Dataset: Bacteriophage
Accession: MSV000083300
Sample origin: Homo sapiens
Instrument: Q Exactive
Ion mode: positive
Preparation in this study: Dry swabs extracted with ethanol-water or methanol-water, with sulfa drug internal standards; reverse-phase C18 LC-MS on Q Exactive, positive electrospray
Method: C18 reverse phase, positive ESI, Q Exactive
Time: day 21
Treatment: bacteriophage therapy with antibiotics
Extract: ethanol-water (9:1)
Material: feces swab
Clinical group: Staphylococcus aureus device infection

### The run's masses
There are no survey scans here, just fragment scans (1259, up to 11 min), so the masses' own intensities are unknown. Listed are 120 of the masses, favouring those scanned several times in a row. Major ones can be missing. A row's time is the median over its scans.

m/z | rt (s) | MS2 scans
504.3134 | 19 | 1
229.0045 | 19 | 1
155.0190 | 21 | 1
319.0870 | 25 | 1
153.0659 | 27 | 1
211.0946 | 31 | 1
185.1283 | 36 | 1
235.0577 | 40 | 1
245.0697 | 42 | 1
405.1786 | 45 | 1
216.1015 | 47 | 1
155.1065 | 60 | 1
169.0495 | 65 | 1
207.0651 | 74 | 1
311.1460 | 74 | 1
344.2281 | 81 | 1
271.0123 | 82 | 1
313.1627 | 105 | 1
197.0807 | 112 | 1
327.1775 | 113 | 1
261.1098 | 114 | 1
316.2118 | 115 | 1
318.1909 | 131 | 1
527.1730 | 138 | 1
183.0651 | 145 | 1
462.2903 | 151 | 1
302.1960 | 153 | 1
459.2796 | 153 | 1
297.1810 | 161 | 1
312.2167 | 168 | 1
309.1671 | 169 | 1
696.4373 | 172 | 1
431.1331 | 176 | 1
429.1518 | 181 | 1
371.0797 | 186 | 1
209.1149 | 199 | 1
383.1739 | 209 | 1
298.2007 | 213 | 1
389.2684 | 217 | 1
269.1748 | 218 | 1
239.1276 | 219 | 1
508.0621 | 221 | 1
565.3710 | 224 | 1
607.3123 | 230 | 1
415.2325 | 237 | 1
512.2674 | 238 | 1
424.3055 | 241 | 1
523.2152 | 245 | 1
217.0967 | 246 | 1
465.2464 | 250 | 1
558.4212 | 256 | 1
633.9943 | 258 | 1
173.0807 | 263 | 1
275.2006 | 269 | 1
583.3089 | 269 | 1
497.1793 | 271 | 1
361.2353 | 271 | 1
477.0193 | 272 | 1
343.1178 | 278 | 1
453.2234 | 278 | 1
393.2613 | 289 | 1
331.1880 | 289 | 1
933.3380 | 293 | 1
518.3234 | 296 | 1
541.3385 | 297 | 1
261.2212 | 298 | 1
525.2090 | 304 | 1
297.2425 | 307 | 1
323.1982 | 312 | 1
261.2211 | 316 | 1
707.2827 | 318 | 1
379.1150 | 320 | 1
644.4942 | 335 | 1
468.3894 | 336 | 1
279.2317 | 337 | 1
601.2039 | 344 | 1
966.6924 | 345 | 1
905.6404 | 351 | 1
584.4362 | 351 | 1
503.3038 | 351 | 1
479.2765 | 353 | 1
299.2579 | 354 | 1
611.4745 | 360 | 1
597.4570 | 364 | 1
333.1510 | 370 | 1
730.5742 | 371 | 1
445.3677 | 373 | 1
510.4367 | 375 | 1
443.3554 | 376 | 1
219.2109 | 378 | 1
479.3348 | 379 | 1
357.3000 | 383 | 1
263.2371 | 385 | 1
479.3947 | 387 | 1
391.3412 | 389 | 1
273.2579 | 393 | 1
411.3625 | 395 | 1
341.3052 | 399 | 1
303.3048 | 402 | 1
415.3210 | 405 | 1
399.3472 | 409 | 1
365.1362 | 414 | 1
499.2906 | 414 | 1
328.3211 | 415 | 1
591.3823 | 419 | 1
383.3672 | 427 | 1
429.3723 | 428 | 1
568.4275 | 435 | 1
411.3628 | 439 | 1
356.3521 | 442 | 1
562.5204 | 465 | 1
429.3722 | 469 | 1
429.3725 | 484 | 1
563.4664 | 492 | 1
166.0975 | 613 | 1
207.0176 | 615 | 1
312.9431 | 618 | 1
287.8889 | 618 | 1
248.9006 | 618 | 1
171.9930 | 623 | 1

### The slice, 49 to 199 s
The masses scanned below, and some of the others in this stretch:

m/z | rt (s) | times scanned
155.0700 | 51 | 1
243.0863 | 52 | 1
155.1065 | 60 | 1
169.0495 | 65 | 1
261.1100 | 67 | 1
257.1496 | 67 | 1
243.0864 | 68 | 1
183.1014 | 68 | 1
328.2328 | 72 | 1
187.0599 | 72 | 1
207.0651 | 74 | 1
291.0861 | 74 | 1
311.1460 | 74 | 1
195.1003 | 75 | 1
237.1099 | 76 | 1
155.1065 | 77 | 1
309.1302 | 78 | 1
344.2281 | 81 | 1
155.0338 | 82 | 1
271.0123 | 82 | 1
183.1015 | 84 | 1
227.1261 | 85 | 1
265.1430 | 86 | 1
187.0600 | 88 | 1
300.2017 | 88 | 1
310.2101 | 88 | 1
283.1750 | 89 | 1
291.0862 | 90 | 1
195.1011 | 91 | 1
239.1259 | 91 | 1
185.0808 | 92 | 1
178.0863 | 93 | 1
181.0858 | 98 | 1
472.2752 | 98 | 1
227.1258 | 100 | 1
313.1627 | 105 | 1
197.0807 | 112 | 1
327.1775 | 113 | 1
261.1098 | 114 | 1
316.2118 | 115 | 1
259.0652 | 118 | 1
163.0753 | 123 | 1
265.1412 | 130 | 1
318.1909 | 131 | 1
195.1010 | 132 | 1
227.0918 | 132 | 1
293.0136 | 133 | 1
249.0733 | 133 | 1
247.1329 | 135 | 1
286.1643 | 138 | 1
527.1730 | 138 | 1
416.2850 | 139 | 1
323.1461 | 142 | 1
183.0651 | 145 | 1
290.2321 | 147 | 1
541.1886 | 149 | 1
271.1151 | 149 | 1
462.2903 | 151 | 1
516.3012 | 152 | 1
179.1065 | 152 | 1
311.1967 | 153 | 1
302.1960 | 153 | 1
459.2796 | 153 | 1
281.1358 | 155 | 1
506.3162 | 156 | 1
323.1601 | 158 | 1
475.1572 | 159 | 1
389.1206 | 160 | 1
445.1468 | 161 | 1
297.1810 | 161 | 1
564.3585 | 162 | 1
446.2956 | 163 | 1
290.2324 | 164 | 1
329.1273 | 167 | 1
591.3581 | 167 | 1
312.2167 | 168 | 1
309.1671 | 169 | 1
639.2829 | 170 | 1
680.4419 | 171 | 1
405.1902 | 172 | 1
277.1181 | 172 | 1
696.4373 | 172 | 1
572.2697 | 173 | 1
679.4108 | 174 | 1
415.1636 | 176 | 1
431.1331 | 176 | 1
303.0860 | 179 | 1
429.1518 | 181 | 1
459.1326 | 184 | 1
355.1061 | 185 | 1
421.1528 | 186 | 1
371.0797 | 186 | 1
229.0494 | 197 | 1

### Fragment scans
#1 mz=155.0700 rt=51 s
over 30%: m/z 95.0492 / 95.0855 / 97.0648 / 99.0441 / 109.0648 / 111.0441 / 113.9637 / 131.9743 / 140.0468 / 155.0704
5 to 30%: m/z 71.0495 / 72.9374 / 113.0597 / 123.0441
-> Composition C8H11O3+; not identified further.
Fragment ions: 71.0495 = C4H7O+; 95.0492 = C6H7O+; 97.0648 = C6H9O+; 99.0441 = C5H7O2+; 109.0648 = C7H9O+; 111.0441 = C6H7O2+; 113.0597 = C6H9O2+; 123.0441 = C7H7O2+; 140.0468 = C7H8O3+•; 155.0704 = precursor

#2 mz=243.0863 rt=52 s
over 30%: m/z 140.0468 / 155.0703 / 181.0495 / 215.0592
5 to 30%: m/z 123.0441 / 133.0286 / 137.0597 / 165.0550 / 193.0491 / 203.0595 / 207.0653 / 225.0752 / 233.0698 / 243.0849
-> Ion C11H15O6+, likely [M+H]+ of C11H14O6; structure open. Likely class: Organooxygen compounds.
Fragment ions: 123.0441 = C7H7O2+; 133.0286 = C8H5O2+; 137.0597 = C8H9O2+; 140.0468 = C7H8O3+•; 155.0703 = C8H11O3+; 165.0550 = C9H9O3+; 181.0495 = C9H9O4+; 193.0491 = C10H9O4+; 207.0653 = C11H11O4+; 225.0752 = C11H13O5+; 243.0849 = precursor
Chance of each structure for C11H14O6 [M+H]+: 2,3-dihydroxy-1-(4-hydroxy-3,5-dimethoxyphenyl)propan-1-one, COc1cc(C(=O)C(O)CO)cc(OC)c1O (0.48); methyl 2-hydroxy-2-(4-hydroxy-3,5-dimethoxyphenyl)acetate, COC(=O)C(O)c1cc(OC)c(O)c(OC)c1 (0.04); something else (0.48)

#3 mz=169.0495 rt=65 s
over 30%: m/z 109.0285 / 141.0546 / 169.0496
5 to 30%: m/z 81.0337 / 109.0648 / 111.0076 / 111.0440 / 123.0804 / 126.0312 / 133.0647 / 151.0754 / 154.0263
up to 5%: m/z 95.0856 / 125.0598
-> Ion C8H9O4+, likely [M+H]+ of C8H8O4; structure open.
Fragment ions: 81.0337 = C5H5O+; 109.0285 = C6H5O2+; 111.0076 = C5H3O3+; 111.0440 = C6H7O2+; 125.0598 = C7H9O2+; 126.0312 = C6H6O3+•; 141.0546 = C7H9O3+; 169.0496 = precursor
Chance of each structure for C8H8O4 [M+H]+: 2,6-Dimethoxyquinone, COC1=CC(=O)C=C(OC)C1=O (0.18); 2,5-Dimethoxy-1,4-benzoquinone, COC1=CC(=O)C(OC)=CC1=O (0.14); 4,5-dimethoxycyclohexa-3,5-diene-1,2-dione, COC1=CC(=O)C(=O)C=C1OC (0.05); 3,5-dimethoxycyclohexa-3,5-diene-1,2-dione, COC1=CC(=O)C(=O)C(OC)=C1 (0.04); something else (0.59)

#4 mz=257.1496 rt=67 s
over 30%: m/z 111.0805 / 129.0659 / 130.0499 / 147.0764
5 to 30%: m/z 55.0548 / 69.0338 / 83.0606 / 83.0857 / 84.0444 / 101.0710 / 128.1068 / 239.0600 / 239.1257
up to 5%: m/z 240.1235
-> Ion C12H21N2O4+, likely [M+H]+ of C12H20N2O4; structure open. Likely class: Carboxylic acids and derivatives.
Fragment ions: 55.0548 = C4H7+; 69.0338 = C4H5O+; 83.0606 = C4H7N2+; 83.0857 = C6H11+; 84.0444 = C4H6NO+; 101.0710 = C4H9N2O+; 111.0805 = C7H11O+; 128.1068 = C7H14NO+; 129.0659 = C5H9N2O2+; 130.0499 = C5H8NO3+; 147.0764 = C5H11N2O3+; 240.1235 = C12H18NO4+
Chance of each structure for C12H20N2O4 [M+H]+: N(2)-[(2E)-3-methylhex-2-enoyl]-glutamine, CCCC(C)=CC(=O)NC(CCC(N)=O)C(=O)O (0.17); 5-amino-2-(hept-2-enoylamino)-5-oxopentanoic acid, CCCCC=CC(=O)NC(CCC(N)=O)C(=O)O (in silico) (0.06); something else (0.77)

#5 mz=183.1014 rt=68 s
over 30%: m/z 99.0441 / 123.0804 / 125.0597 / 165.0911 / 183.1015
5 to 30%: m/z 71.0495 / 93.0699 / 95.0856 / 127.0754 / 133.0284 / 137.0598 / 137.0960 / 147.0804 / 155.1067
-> Composition C10H15O3+; not identified further.
Fragment ions: 71.0495 = C4H7O+; 93.0699 = C7H9+; 95.0856 = C7H11+; 99.0441 = C5H7O2+; 123.0804 = C8H11O+; 125.0597 = C7H9O2+; 127.0754 = C7H11O2+; 137.0598 = C8H9O2+; 137.0960 = C9H13O+; 147.0804 = C10H11O+; 155.1067 = C9H15O2+; 165.0911 = C10H13O2+; 183.1015 = precursor

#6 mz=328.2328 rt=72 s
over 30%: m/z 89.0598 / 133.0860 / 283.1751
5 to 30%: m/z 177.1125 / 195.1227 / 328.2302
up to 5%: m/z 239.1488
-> Tentatively CCOCCOCCOCCOCCOCCOCCO (C14H30O7, [M+NH4]+). Likely class: Organooxygen compounds.
Fragment ions: 89.0598 = C4H9O2+; 133.0860 = C6H13O3+; 177.1125 = C8H17O4+; 195.1227 = C8H19O5+; 239.1488 = C10H23O6+; 283.1751 = C12H27O7+; 328.2302 = precursor
Chance of each structure for C14H30O7 [M+NH4]+: CCOCCOCCOCCOCCOCCOCCO (0.63); something else (0.37)

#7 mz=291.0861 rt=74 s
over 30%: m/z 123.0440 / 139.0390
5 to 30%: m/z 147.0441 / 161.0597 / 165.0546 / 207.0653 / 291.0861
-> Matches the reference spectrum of epicatechin. Formula C15H14O6, ion [M+H]+, structure Oc1cc(O)c2c(c1)OC(c1ccc(O)c(O)c1)C(O)C2. Ambiguous: 3`,4,4`,5,7-Pentahydroxyflavan (Oc1cc(O)c2c(c1)OC(c1ccc(O)c(O)c1)CC2O) fits too. Class: Phenylpropanoids and polyketides / Flavonoids.
Fragment ions: 123.0440 = C7H7O2+; 139.0390 = C7H7O3+; 147.0441 = C9H7O2+; 161.0597 = C10H9O2+; 165.0546 = C9H9O3+; 207.0653 = C11H11O4+; 291.0861 = precursor

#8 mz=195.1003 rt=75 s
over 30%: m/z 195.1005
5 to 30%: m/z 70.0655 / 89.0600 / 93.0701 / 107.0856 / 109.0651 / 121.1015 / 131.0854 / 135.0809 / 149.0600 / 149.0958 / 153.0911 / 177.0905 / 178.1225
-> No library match. No confident formula. Mass differences fit H2O to 177.0905, CH2O2 to 149.0958, CH2O2 + H2O to 131.0854. Small ions: 153.0911 C9H13O2+, 149.0958 C10H13O+, 135.0809 C9H11O+, 131.0854 C10H11+, 121.1015 C9H13+, 109.0651 C7H9O+, 107.0856 C8H11+, 93.0701 C7H9+, 89.0600 C4H9O2+, 70.0655 C4H8N+.

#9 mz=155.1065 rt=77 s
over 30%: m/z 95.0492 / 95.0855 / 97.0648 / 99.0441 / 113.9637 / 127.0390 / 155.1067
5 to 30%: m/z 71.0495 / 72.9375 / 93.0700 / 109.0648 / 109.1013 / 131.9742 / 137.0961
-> Ion C9H15O2+, likely [M+H]+ of C9H14O2; structure open.
Fragment ions: 71.0495 = C4H7O+; 93.0700 = C7H9+; 95.0492 = C6H7O+; 95.0855 = C7H11+; 97.0648 = C6H9O+; 99.0441 = C5H7O2+; 109.0648 = C7H9O+; 109.1013 = C8H13+; 137.0961 = C9H13O+; 155.1067 = precursor

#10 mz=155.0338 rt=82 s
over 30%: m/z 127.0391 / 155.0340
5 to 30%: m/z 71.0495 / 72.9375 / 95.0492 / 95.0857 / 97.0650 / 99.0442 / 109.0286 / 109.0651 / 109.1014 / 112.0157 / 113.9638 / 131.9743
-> Ion C7H7O4+, likely [M+H]+ of C7H6O4; structure open.
Fragment ions: 71.0495 = C4H7O+; 99.0442 = C5H7O2+; 109.0286 = C6H5O2+; 127.0391 = C6H7O3+; 155.0340 = precursor

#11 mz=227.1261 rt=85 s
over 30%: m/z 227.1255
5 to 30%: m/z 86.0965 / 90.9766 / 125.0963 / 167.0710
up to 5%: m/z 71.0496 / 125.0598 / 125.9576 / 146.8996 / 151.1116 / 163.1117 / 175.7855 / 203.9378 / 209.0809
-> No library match. No confident formula. Small ions: 163.1117 C11H15O+, 151.1116 C10H15O+, 125.0963 C8H13O+, 125.0598 C7H9O2+, 86.0965 C5H12N+, 71.0496 C4H7O+.

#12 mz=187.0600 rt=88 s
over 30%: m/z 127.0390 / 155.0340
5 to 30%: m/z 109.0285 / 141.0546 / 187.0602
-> Ion C8H11O5+, likely [M+H]+ of C8H10O5; structure open.
Fragment ions: 109.0285 = C6H5O2+; 127.0390 = C6H7O3+; 141.0546 = C7H9O3+; 155.0340 = C7H7O4+; 187.0602 = precursor
Chance of each structure for C8H10O5 [M+H]+: 5,6-dimethoxybenzene-1,2,4-triol, COc1c(O)cc(O)c(O)c1OC (0.08); 3,6-dimethoxybenzene-1,2,4-triol, COc1cc(O)c(OC)c(O)c1O (in silico) (0.07); 2,4-dimethoxybenzene-1,3,5-triol, COc1c(O)cc(O)c(OC)c1O (0.04); 4R-Talactone B, COC(=O)CC1=C(O)C(=O)OC1C (0.04); something else (0.77)

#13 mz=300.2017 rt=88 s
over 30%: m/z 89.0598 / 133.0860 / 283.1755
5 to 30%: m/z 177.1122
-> C12H26O7, seen as [M+NH4]+; assigned to Hexaethylene glycol, OCCOCCOCCOCCOCCOCCO. Likely class: Organooxygen compounds.
Fragment ions: 89.0598 = C4H9O2+ (*CCOCCO); 133.0860 = C6H13O3+ (*CCOCCOCCO); 283.1755 = C12H27O7+
Chance of each structure for C12H26O7 [M+NH4]+: Hexaethylene glycol, OCCOCCOCCOCCOCCOCCO (0.94); something else (0.06)

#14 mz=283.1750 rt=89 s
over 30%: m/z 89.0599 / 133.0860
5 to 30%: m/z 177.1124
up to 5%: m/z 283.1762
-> Appears at about the same time as scan 13, and the two masses fit one molecule, C12H26O7, as [M+NH4]+ there and [M+H]+ here. Neutral formula C12H26O7 ([M+H]+); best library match Hexaethylene glycol, SMILES OCCOCCOCCOCCOCCOCCO. Class: Organic oxygen compounds / Organooxygen compounds.
Fragment ions: 89.0599 = C4H9O2+ (*CCOCCO); 133.0860 = C6H13O3+ (*CCOCCOCCO); 177.1124 = C8H17O4+ (*CCOCCOCCOCCO); 283.1762 = precursor

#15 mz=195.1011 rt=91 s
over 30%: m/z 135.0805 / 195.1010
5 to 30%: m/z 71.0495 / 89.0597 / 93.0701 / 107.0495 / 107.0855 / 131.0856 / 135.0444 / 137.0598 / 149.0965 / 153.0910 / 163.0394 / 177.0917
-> Composition C11H15O3+; not identified further.
Fragment ions: 71.0495 = C4H7O+; 93.0701 = C7H9+; 107.0495 = C7H7O+; 107.0855 = C8H11+; 131.0856 = C10H11+; 135.0444 = C8H7O2+; 135.0805 = C9H11O+; 137.0598 = C8H9O2+; 149.0965 = C10H13O+; 153.0910 = C9H13O2+; 177.0917 = C11H13O2+; 195.1010 = precursor

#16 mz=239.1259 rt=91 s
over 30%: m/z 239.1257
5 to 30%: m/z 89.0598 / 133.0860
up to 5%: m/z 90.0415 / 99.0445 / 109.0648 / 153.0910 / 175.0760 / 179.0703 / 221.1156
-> Ion C11H20NaO4+, likely [M+Na]+ of C11H20O4; structure open.
Fragment ions: 89.0598 = C4H9O2+; 99.0445 = C5H7O2+; 109.0648 = C7H9O+; 133.0860 = C6H13O3+; 153.0910 = C9H13O2+; 221.1156 = C11H18NaO3+; 239.1257 = precursor

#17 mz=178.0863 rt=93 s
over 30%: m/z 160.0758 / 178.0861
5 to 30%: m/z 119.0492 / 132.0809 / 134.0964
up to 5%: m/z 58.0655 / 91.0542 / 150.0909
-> Ion C10H12NO2+, likely [M+H]+ of C10H11NO2; structure open.
Fragment ions: 58.0655 = C3H8N+; 91.0542 = C7H7+; 119.0492 = C8H7O+; 132.0809 = C9H10N+; 134.0964 = C9H12N+; 150.0909 = C9H12NO+; 160.0758 = C10H10NO+; 178.0861 = precursor
Chance of each structure for C10H11NO2 [M+H]+: CN1CC23CC1C=CC2=CC(=O)O3 (0.06); 3-(methylaminomethyl)-3H-2-benzofuran-1-one, CNCC1OC(=O)c2ccccc21 (0.06); something else (0.88)

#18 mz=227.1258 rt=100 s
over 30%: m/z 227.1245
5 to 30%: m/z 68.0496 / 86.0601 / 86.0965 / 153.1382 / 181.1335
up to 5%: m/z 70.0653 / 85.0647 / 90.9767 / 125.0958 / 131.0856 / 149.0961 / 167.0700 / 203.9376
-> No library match. No confident formula. Small ions: 153.1382 C9H17N2+, 149.0961 C10H13O+, 125.0958 C8H13O+, 86.0965 C5H12N+, 85.0647 C5H9O+, 70.0653 C4H8N+, 68.0496 C4H6N+.

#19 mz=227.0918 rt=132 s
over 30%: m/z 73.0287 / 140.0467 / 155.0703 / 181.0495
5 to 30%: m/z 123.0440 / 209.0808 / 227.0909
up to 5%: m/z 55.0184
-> Likely COc1cc(C(=O)CCO)cc(OC)c1O (C11H14O5, [M+H]+). Likely class: Organooxygen compounds.
Fragment ions: 55.0184 = C3H3O+; 73.0287 = C3H5O2+; 123.0440 = C7H7O2+; 140.0467 = C7H8O3+•; 155.0703 = C8H11O3+ (*c1cc(OC)c(O)c(OC)c1); 181.0495 = C9H9O4+; 209.0808 = C11H13O4+; 227.0909 = precursor
Chance of each structure for C11H14O5 [M+H]+: COc1cc(C(=O)CCO)cc(OC)c1O (0.73); something else (0.27)

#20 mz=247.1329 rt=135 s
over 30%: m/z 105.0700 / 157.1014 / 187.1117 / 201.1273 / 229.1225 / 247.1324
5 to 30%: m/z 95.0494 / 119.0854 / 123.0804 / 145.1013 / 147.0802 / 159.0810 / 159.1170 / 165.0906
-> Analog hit: Rupestonic acid | C=C(C(=O)O)C1CCC(C)C2CC(=O)C(C)=C2C1 | [M+H]+ | delta -2.0157 | -H2. Ion C15H19O3+, neutral C15H18O3. The link is tentative.
Fragment ions: 95.0494 = C6H7O+; 105.0700 = C8H9+; 119.0854 = C9H11+; 123.0804 = C8H11O+; 145.1013 = C11H13+; 147.0802 = C10H11O+; 157.1014 = C12H13+; 159.0810 = C11H11O+; 159.1170 = C12H15+; 187.1117 = C13H15O+; 201.1273 = C14H17O+; 229.1225 = C15H17O2+; 247.1324 = precursor

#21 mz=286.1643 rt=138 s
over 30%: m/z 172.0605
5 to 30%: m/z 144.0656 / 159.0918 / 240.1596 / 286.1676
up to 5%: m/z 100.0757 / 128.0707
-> Ion C14H24NO5+, likely [M+H]+ of C14H23NO5; structure open. Likely class: Carboxylic acids and derivatives.
Fragment ions: 100.0757 = C5H10NO+; 128.0707 = C6H10NO2+; 144.0656 = C6H10NO3+; 172.0605 = C7H10NO4+; 240.1596 = C13H22NO3+; 286.1676 = precursor

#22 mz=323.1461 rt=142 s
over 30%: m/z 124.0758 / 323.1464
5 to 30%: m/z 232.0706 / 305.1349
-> Tentative composition C15H24NaO6+. A better scan would help confirm this.

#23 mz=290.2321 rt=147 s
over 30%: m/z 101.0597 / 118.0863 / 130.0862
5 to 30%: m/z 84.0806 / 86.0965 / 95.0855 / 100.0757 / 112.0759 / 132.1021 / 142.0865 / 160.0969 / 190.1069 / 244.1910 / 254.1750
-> Tentative composition C15H32NO4+.
Fragment ions: 84.0806 = C5H10N+; 86.0965 = C5H12N+; 95.0855 = C7H11+; 100.0757 = C5H10NO+; 101.0597 = C5H9O2+; 112.0759 = C6H10NO+; 118.0863 = C5H12NO2+; 130.0862 = C6H12NO2+; 132.1021 = C6H14NO2+; 142.0865 = C7H12NO2+; 160.0969 = C7H14NO3+; 190.1069 = C8H16NO4+; 244.1910 = C13H26NO3+

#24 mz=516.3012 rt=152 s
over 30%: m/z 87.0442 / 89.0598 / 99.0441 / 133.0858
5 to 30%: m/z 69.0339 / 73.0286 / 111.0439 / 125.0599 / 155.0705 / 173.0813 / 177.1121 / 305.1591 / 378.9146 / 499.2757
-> Tentative composition C22H46NO12+.
Fragment ions: 69.0339 = C4H5O+; 73.0286 = C3H5O2+; 87.0442 = C4H7O2+; 89.0598 = C4H9O2+; 99.0441 = C5H7O2+; 111.0439 = C6H7O2+; 125.0599 = C7H9O2+; 133.0858 = C6H13O3+; 155.0705 = C8H11O3+; 173.0813 = C8H13O4+; 177.1121 = C8H17O4+; 499.2757 = C22H43O12+
Chance of each structure for C22H42O12 [M+NH4]+: OCCOCCOCCOCCOC1COC2C(OCCOCCOCCOCCO)COC12 (0.28); O=C(CCCCC(=O)OCCOCCOCCOCCO)OCCOCCOCCOCCO (0.06); OCCOCCOCCOCCOCCOC1COC2C(OCCOCCOCCO)COC12 (in silico) (0.03); something else (0.63)

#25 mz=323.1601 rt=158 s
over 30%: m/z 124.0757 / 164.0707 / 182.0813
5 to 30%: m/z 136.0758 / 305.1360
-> Tentative composition C16H23N2O5+.
Fragment ions: 124.0757 = C7H10NO+; 136.0758 = C8H10NO+; 164.0707 = C9H10NO2+; 182.0813 = C9H12NO3+

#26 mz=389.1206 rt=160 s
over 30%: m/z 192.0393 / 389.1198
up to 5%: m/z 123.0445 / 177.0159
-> Ion C18H22NaO8+, likely [M+Na]+ of C18H22O8; structure open.
Fragment ions: 123.0445 = C7H7O2+; 177.0159 = C7H6NaO4+; 192.0393 = C8H9NaO4+•; 389.1198 = precursor
Chance of each structure for C18H22O8 [M+Na]+: COc1cc(C(O)C(CO)Oc2c(OC)cc(O)cc2OC)ccc1O (0.15); COc1cc(C(O)COc2c(OC)cc(O)cc2OC)cc(OC)c1O (in silico) (0.03); something else (0.82)

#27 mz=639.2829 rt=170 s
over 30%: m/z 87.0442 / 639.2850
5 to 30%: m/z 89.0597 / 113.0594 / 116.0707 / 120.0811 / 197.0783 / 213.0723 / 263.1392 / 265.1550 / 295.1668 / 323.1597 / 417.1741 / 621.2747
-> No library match. No confident formula. Small ions: 120.0811 C8H10N+, 116.0707 C5H10NO2+, 113.0594 C6H9O2+, 89.0597 C4H9O2+, 87.0442 C4H7O2+.

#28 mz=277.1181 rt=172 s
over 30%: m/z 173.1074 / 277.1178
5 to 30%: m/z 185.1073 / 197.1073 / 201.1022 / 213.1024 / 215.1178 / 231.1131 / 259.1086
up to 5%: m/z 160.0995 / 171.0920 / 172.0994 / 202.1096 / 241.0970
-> Ion C14H17N2O4+, likely [M+H]+ of C14H16N2O4; structure open.
Fragment ions: 171.0920 = C11H11N2+; 172.0994 = C11H12N2+•; 173.1074 = C11H13N2+; 185.1073 = C12H13N2+; 197.1073 = C13H13N2+; 201.1022 = C12H13N2O+; 202.1096 = C12H14N2O+•; 213.1024 = C13H13N2O+; 215.1178 = C13H15N2O+; 231.1131 = C13H15N2O2+; 241.0970 = C14H13N2O2+; 259.1086 = C14H15N2O3+; 277.1178 = precursor

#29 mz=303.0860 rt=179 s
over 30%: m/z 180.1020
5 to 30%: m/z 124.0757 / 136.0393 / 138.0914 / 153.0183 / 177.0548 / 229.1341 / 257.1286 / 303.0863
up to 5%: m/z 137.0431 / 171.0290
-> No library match. No confident formula. Small ions: 138.0914 C8H12NO+, 124.0757 C7H10NO+.

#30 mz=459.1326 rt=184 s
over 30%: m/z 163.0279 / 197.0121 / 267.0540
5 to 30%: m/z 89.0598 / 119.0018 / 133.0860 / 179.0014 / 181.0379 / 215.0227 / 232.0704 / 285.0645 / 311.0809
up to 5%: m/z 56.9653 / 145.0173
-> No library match. No confident formula. Small ions: 133.0860 C6H13O3+, 89.0598 C4H9O2+.

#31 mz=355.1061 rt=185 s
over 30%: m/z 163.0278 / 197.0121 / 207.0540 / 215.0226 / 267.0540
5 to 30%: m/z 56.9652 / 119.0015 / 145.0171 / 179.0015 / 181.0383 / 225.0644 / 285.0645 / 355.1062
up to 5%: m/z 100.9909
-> Likely metal adduct ion.

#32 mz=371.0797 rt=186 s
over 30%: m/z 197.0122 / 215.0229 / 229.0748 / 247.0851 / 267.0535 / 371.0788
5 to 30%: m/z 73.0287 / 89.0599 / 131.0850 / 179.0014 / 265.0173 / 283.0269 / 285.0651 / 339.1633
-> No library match. No confident formula. Small ions: 89.0599 C4H9O2+, 73.0287 C3H5O2+.

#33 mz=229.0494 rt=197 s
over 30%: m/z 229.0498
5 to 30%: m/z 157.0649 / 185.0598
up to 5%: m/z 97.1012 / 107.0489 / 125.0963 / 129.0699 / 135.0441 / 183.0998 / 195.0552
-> Tentatively Urolithin, O=c1oc2cc(O)ccc2c2ccc(O)cc12 (C13H8O4, [M+H]+).
Fragment ions: 129.0699 = C10H9+; 157.0649 = C11H9O+; 185.0598 = C12H9O2+; 229.0498 = precursor
Chance of each structure for C13H8O4 [M+H]+: Urolithin, O=c1oc2cc(O)ccc2c2ccc(O)cc12 (0.57); something else (0.43)

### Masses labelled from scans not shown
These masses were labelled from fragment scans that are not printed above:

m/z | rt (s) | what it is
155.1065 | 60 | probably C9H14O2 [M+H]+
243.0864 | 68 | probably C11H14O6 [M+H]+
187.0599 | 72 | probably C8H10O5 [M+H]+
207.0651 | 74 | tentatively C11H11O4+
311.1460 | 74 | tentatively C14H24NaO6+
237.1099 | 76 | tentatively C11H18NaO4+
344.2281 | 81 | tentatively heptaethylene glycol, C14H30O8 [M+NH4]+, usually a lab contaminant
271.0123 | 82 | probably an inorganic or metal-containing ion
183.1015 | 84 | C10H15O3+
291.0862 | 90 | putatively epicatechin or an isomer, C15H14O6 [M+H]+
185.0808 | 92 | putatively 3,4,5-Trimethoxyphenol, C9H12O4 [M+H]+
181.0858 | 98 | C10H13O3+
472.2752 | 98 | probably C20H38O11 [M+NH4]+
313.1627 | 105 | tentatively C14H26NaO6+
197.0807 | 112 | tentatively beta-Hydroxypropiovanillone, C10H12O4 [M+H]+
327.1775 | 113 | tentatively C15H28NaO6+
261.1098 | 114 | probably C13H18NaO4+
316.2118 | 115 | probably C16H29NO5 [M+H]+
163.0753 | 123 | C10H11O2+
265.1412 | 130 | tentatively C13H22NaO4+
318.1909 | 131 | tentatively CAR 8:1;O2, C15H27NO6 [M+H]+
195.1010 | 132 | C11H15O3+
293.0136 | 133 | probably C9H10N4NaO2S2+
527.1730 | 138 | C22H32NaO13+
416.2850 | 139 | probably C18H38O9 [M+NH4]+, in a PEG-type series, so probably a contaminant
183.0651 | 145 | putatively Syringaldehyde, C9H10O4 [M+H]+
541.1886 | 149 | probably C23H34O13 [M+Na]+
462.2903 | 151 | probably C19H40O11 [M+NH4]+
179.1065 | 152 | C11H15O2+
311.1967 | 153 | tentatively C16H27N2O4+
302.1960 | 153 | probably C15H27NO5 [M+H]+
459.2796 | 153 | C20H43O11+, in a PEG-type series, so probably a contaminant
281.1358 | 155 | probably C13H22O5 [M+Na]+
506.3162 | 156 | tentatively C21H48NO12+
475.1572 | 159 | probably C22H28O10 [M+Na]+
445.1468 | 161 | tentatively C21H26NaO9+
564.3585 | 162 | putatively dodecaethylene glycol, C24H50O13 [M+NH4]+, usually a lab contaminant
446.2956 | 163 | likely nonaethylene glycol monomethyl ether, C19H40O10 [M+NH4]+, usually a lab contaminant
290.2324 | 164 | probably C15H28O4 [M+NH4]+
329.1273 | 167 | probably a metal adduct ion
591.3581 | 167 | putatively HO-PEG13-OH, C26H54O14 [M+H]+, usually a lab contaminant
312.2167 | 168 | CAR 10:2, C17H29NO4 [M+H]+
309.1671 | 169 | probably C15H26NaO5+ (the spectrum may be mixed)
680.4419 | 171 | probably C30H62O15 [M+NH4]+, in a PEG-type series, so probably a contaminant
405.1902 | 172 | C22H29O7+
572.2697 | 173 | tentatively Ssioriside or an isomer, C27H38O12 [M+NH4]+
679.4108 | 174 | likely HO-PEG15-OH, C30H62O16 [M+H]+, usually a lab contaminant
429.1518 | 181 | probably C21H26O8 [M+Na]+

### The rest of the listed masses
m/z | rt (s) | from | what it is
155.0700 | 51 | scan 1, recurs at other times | C8H11O3+ (perhaps background, or a peak's tail)
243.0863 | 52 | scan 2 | probably C11H14O6 [M+H]+
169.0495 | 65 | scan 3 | probably C8H8O4 [M+H]+
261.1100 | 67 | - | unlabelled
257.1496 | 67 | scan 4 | probably C12H20N2O4 [M+H]+
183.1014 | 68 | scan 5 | C10H15O3+
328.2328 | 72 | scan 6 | tentatively CCOCCOCCOCCOCCOCCOCCO, C14H30O7 [M+NH4]+, usually a lab contaminant
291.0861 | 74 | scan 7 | putatively epicatechin or an isomer, C15H14O6 [M+H]+
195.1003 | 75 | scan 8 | unlabelled
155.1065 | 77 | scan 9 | probably C9H14O2 [M+H]+
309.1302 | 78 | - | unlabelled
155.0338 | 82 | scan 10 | probably C7H6O4 [M+H]+
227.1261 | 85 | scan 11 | unlabelled
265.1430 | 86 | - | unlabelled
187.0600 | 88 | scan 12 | probably C8H10O5 [M+H]+
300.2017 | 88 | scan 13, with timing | probably [M+NH4]+ of the molecule that gives 283.1750 (putatively Hexaethylene glycol), usually a lab contaminant
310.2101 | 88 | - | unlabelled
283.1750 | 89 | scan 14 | putatively Hexaethylene glycol, C12H26O7 [M+H]+, usually a lab contaminant
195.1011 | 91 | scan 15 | C11H15O3+
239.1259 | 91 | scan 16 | probably C11H20O4 [M+Na]+
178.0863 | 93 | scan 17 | probably C10H11NO2 [M+H]+
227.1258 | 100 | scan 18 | unlabelled
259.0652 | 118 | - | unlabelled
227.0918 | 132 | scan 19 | likely COc1cc(C(=O)CCO)cc(OC)c1O, C11H14O5 [M+H]+
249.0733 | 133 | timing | probably [M+Na]+ of the molecule that gives 227.0918 (likely COc1cc(C(=O)CCO)cc(OC)c1O)
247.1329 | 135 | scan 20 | probably C15H18O3 [M+H]+
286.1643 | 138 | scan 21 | probably C14H23NO5 [M+H]+
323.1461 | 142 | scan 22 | tentatively C15H24NaO6+
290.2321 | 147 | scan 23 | tentatively C15H32NO4+
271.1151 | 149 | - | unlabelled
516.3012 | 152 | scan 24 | tentatively C22H46NO12+
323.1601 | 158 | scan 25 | tentatively C16H23N2O5+
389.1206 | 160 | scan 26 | probably C18H22O8 [M+Na]+
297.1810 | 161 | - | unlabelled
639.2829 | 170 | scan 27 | unlabelled
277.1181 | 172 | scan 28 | probably C14H16N2O4 [M+H]+
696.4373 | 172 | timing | probably [M+NH4]+ of the molecule that gives 679.4108 (likely HO-PEG15-OH), usually a lab contaminant
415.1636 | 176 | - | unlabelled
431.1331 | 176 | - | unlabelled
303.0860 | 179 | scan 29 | unlabelled
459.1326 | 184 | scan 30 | unlabelled
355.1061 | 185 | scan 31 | probably a metal adduct ion
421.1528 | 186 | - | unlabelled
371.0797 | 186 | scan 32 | unlabelled
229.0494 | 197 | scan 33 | tentatively Urolithin, C13H8O4 [M+H]+

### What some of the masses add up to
- At 89 s, 2 masses probably come from one molecule, putatively Hexaethylene glycol (C12H26O7), usually a lab contaminant: 283.1750 [M+H]+ and 300.2017 [M+NH4]+.
- At 132 s, 2 masses probably come from one molecule, likely COc1cc(C(=O)CCO)cc(OC)c1O (C11H14O5): 227.0918 [M+H]+ and 249.0733 [M+Na]+.
- At 174 s, 2 masses probably come from one molecule, likely HO-PEG15-OH (C30H62O16), usually a lab contaminant: 679.4108 [M+H]+ and 696.4373 [M+NH4]+.